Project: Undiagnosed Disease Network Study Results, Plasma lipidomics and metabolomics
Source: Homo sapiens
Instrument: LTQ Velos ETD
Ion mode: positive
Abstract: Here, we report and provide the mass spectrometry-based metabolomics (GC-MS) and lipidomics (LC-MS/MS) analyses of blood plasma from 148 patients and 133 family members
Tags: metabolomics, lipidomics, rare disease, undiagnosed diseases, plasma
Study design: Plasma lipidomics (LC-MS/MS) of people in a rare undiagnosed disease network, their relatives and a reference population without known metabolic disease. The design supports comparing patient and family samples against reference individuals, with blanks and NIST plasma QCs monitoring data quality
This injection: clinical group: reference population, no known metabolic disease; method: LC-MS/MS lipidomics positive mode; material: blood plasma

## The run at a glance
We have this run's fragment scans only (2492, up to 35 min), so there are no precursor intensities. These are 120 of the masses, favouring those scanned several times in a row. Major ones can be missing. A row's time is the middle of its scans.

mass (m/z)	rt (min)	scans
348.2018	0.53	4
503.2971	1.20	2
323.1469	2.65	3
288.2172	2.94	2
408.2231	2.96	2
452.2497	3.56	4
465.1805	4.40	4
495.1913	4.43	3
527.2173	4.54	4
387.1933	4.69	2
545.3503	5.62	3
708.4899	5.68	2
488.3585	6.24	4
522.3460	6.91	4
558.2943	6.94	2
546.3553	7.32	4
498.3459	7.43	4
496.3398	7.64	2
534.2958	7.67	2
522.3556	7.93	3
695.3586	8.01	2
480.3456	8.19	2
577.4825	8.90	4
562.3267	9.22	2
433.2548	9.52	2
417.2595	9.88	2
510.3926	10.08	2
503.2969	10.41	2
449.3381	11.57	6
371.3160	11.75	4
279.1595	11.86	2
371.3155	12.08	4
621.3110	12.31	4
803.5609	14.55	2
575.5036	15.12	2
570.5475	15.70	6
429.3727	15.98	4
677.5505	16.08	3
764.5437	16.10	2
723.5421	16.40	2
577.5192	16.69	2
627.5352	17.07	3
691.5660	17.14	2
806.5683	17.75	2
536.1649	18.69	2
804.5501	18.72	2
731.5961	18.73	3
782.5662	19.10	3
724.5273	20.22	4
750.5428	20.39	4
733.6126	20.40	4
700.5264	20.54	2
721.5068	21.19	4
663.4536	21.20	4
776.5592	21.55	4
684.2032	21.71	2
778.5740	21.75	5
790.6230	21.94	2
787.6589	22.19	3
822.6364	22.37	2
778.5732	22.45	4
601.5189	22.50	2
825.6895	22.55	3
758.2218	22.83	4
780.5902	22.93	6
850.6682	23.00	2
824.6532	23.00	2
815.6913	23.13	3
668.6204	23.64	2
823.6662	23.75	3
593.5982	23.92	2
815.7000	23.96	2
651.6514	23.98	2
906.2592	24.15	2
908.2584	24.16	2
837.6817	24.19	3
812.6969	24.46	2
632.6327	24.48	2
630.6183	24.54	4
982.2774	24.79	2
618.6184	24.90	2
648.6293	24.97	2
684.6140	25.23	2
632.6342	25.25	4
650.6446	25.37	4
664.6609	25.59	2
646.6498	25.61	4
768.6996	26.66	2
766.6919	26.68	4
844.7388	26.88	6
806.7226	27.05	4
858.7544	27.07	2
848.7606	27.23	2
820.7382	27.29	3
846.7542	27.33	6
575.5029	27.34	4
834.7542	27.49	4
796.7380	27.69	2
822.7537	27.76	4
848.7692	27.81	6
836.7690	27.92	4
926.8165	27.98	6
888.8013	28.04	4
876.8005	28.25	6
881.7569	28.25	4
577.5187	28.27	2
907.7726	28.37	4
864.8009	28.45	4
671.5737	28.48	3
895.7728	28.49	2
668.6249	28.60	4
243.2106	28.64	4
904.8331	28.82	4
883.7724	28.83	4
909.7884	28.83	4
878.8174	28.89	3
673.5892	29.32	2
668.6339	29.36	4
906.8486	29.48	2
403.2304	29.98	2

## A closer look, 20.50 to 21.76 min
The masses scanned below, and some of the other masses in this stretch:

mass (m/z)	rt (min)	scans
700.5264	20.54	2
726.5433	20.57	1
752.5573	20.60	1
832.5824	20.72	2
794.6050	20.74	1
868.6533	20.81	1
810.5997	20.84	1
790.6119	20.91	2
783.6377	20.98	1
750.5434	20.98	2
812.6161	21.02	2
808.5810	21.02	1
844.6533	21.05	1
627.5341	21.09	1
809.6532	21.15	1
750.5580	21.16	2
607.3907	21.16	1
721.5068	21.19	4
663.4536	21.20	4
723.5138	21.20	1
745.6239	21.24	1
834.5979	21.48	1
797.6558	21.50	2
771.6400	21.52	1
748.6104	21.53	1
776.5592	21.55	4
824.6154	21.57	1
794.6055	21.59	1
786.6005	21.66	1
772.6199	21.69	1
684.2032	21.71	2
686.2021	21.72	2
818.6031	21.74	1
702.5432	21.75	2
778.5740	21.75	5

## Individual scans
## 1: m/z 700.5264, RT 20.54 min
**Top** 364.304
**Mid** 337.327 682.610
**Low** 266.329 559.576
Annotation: Best ion formula, uncertain: C39H75NO7P+. This scan alone may not settle the call.

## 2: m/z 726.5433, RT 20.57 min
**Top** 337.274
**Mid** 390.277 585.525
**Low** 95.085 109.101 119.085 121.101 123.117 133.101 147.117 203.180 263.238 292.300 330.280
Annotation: Likely formula C41H76NO7P ([M+H]+, ion C41H77NO7P+). Confidence 0.97. Class: Glycerophospholipids.
Peaks:
- 585.525: C39H69O3+
- 390.277: C20H41NO4P+
- 337.274: C21H37O3+
- 330.280: C22H36NO+
- 292.300: C20H38N+
- 109.101: C8H13+
- 95.085: C7H11+

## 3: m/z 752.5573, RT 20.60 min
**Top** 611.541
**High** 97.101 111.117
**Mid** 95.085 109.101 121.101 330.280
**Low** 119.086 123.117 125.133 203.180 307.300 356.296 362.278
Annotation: [M+H]+ of PE O-38:5, C43H78NO7P. Confidence 0.93.
Peaks:
- 611.541: C41H71O3+
- 356.296: C24H38NO+
- 330.280: C22H36NO+
- 307.300: C21H39O+
- 203.180: C15H23+
- 125.133: C9H17+
- 123.117: C9H15+
- 121.101: C9H13+
- 119.086: C9H11+
- 111.117: C8H15+
- 109.101: C8H13+
- 97.101: C7H13+
- 95.085: C7H11+

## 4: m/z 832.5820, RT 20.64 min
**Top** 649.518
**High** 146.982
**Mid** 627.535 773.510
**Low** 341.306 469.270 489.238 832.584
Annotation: A weak lead: PC 38:4, C46H84NO8P, [M+Na]+. Confidence 0.50.
Peaks:
- 832.584: C46H84NNaO8P+ precursor
- 773.510: C43H75NaO8P+
- 489.238: C25H39NaO6P+
- 341.306: C21H41O3+
- 146.982: C2H5NaO4P+

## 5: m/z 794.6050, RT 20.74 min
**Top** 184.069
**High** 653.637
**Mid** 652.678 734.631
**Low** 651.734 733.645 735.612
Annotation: Best ion formula, uncertain: C46H85NO7P+.

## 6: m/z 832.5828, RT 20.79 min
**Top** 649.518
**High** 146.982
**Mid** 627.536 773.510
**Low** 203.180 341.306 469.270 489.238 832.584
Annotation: A weak lead: PC 38:4, C46H84NO8P, [M+Na]+. Confidence 0.50.
Peaks:
- 832.584: C46H84NNaO8P+ precursor
- 773.510: C43H75NaO8P+
- 489.238: C25H39NaO6P+
- 341.306: C21H41O3+
- 146.982: C2H5NaO4P+

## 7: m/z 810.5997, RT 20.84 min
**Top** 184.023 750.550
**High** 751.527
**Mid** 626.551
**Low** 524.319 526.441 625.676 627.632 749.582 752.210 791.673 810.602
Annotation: Best ion formula, uncertain: C46H85NO8P+. This scan alone may not settle the call.

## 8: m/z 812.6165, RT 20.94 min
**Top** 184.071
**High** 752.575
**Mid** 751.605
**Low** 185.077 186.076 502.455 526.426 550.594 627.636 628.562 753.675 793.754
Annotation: Composition C46H87NO8P+; not identified further.

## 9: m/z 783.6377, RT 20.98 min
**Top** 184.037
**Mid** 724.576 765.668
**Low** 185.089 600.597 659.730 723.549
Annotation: Probably SM 40:3;O2, C45H87N2O6P, as [M+H]+. This scan alone may not settle the call. Confidence 0.71.
Peaks:
- 724.576: C43H81O6P+•
- 184.037: C4H11NO5P+

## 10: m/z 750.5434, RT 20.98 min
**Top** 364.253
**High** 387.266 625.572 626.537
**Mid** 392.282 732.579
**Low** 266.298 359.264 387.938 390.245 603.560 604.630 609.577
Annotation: Likely formula C43H78NO8P ([M+H-H2O]+, ion C43H77NO7P+). Confidence 0.73.
Peaks:
- 387.266: C21H40O4P+

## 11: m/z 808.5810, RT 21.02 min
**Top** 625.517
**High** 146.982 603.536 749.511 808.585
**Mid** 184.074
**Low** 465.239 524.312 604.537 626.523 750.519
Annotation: Composition C44H84NNaO8P+; not identified further. Confidence 0.95. Class: Glycerophospholipids.
Peaks:
- 808.585: C44H84NNaO8P+ precursor
- 749.511: C41H75NaO8P+
- 603.536: C39H71O4+
- 146.982: C2H5NaO4P+

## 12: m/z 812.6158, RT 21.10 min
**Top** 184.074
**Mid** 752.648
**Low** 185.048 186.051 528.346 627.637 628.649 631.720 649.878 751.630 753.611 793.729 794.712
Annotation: [M+H]+ of PC 38:3, C46H86NO8P (rule-based lipid annotation).
Peaks:
- 184.074: C5H15NO4P+

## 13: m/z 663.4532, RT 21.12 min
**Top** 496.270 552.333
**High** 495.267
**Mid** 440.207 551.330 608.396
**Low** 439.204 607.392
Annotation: [M+H]+ of C42H63O4P, probably Tris(2,4-di-tert-butylphenyl)phosphate, CC(C)(C)c1ccc(OP(=O)(Oc2ccc(C(C)(C)C)cc2C(C)(C)C)Oc2ccc(C(C)(C)C)cc2C(C)(C)C)c(C(C)(C)C)c1.

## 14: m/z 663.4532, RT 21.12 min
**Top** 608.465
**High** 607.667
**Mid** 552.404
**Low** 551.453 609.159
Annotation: Composition C42H64O4P+; not identified further. This scan alone may not settle the call. Much of the strong signal is not assigned to this ion.

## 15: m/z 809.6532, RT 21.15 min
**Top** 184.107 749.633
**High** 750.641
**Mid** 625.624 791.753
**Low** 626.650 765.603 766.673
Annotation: Probably SM 42:4;O2, C47H89N2O6P, as [M+H]+. This scan alone may not settle the call. Confidence 0.79.
Peaks:
- 750.641: C45H87N2O4P+•
- 749.633: C45H86N2O4P+
- 625.624: C39H81N2O3+

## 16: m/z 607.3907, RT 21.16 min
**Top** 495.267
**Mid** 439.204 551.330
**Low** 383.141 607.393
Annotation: Likely formula C38H55O4P ([M+H]+, ion C38H56O4P+). Confidence 0.88. Class: Organic phosphoric acids and derivatives.
Peaks:
- 607.393: C38H56O4P+ precursor
- 551.330: C34H48O4P+
- 495.267: C30H40O4P+
- 439.204: C26H32O4P+
Candidates for C38H55O4P [M+H]+, with the chance of each:
- CC(C)(C)c1ccc(OP(=O)(Oc2ccc(C(C)(C)C)cc2C(C)(C)C)Oc2ccc(C(C)(C)C)cc2C(C)(C)C)cc1 (in silico) 16%
- (2-tert-butylphenyl) bis(2,4-ditert-butylphenyl) phosphate, CC(C)(C)c1ccc(OP(=O)(Oc2ccccc2C(C)(C)C)Oc2ccc(C(C)(C)C)cc2C(C)(C)C)c(C(C)(C)C)c1 4%
- none of these 80%

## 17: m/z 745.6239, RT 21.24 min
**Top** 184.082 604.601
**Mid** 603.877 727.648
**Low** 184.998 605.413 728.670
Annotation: A weak lead: PE-Cer 40:1;O2, C42H85N2O6P, [M+H]+.

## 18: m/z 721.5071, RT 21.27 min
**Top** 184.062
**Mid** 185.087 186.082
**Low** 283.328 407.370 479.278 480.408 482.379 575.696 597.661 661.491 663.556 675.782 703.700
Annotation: Best ion formula, uncertain: C38H73O12+. This scan alone may not settle the call. Much of the strong signal is not assigned to this ion.

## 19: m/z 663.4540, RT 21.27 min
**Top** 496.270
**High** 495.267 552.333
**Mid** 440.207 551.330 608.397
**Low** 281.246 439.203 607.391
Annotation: [M+H]+ of C42H63O4P, probably Tris(2,4-di-tert-butylphenyl)phosphate, CC(C)(C)c1ccc(OP(=O)(Oc2ccc(C(C)(C)C)cc2C(C)(C)C)Oc2ccc(C(C)(C)C)cc2C(C)(C)C)c(C(C)(C)C)c1.

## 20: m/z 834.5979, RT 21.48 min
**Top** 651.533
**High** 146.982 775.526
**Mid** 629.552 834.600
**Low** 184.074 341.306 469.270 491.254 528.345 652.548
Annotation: Best ion formula, uncertain: C46H86NNaO8P+. Confidence 0.59. Class: Glycerophospholipids.
Peaks:
- 834.600: C46H86NNaO8P+ precursor
- 775.526: C43H77NaO8P+
- 629.552: C41H73O4+
- 146.982: C2H5NaO4P+

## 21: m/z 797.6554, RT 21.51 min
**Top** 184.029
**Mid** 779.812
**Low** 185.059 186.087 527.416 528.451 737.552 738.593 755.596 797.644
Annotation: A weak lead: SM 41:3;O2, C46H89N2O6P, [M+H]+. This scan alone may not settle the call. Confidence 0.64.
Peaks:
- 184.029: C8H9O3P+•

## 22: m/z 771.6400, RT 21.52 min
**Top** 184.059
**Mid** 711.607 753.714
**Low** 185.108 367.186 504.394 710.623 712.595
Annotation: Best ion formula, uncertain: C44H88N2O6P+. This scan alone may not settle the call.

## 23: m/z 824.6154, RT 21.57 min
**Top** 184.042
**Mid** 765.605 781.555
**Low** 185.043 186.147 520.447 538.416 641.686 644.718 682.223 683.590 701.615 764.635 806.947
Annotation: Composition C47H87NO8P+; not identified further. This scan alone may not settle the call. Much of the strong signal is not assigned to this ion.

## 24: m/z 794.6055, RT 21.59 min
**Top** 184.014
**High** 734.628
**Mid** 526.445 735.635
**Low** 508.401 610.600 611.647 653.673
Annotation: A weak lead: PC 38:3, C46H86NO8P, [M+H-H2O]+. Confidence 0.61.

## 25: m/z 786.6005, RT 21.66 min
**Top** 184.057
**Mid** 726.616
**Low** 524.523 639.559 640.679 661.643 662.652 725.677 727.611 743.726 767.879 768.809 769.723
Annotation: Composition C44H85NO8P+; not identified further. This scan alone may not settle the call.

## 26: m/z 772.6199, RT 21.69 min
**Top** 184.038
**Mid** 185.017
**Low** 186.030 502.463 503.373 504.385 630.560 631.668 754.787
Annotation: Best ion formula, uncertain: C44H87NO7P+. This scan alone may not settle the call.

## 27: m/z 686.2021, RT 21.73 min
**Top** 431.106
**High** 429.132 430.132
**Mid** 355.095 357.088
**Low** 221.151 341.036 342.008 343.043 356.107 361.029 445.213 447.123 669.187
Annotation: Reads as siloxane background ion. This scan alone may not settle the call. Confidence 0.93.

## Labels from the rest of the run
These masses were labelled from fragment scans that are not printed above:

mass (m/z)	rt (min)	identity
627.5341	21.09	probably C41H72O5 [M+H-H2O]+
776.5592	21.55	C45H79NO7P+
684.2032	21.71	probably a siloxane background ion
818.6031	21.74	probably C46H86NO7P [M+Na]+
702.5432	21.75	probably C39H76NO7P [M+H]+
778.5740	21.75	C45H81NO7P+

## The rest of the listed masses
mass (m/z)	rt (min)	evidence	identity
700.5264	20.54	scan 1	tentatively C39H75NO7P+
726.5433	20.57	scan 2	probably C41H76NO7P [M+H]+
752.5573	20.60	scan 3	PE O-38:5, C43H78NO7P [M+H]+
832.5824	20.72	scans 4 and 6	tentatively PC 38:4, C46H84NO8P [M+Na]+
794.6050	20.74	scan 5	tentatively C46H85NO7P+
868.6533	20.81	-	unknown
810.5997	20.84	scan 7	tentatively C46H85NO8P+
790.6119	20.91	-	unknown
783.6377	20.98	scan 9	likely SM 40:3;O2, C45H87N2O6P [M+H]+
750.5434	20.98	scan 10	probably C43H78NO8P [M+H-H2O]+
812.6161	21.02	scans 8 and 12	PC 38:3, C46H86NO8P [M+H]+
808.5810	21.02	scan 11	C44H84NNaO8P+
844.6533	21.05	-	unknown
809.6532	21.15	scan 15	likely SM 42:4;O2, C47H89N2O6P [M+H]+
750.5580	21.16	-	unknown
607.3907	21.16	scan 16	probably C38H55O4P [M+H]+
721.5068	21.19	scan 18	tentatively C38H73O12+ (the spectrum may be mixed)
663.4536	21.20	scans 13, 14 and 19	likely Tris(2,4-di-tert-butylphenyl)phosphate, C42H63O4P [M+H]+, usually a lab contaminant
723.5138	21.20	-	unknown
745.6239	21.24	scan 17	tentatively PE-Cer 40:1;O2, C42H85N2O6P [M+H]+
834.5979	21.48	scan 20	tentatively C46H86NNaO8P+
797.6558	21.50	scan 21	tentatively SM 41:3;O2, C46H89N2O6P [M+H]+
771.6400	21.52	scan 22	tentatively C44H88N2O6P+
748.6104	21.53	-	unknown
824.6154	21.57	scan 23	probably C47H87NO8P+ (the spectrum may be mixed)
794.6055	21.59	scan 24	tentatively PC 38:3, C46H86NO8P [M+H-H2O]+
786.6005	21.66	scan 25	probably C44H85NO8P+
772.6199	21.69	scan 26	tentatively C44H87NO7P+
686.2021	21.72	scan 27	probably a siloxane background ion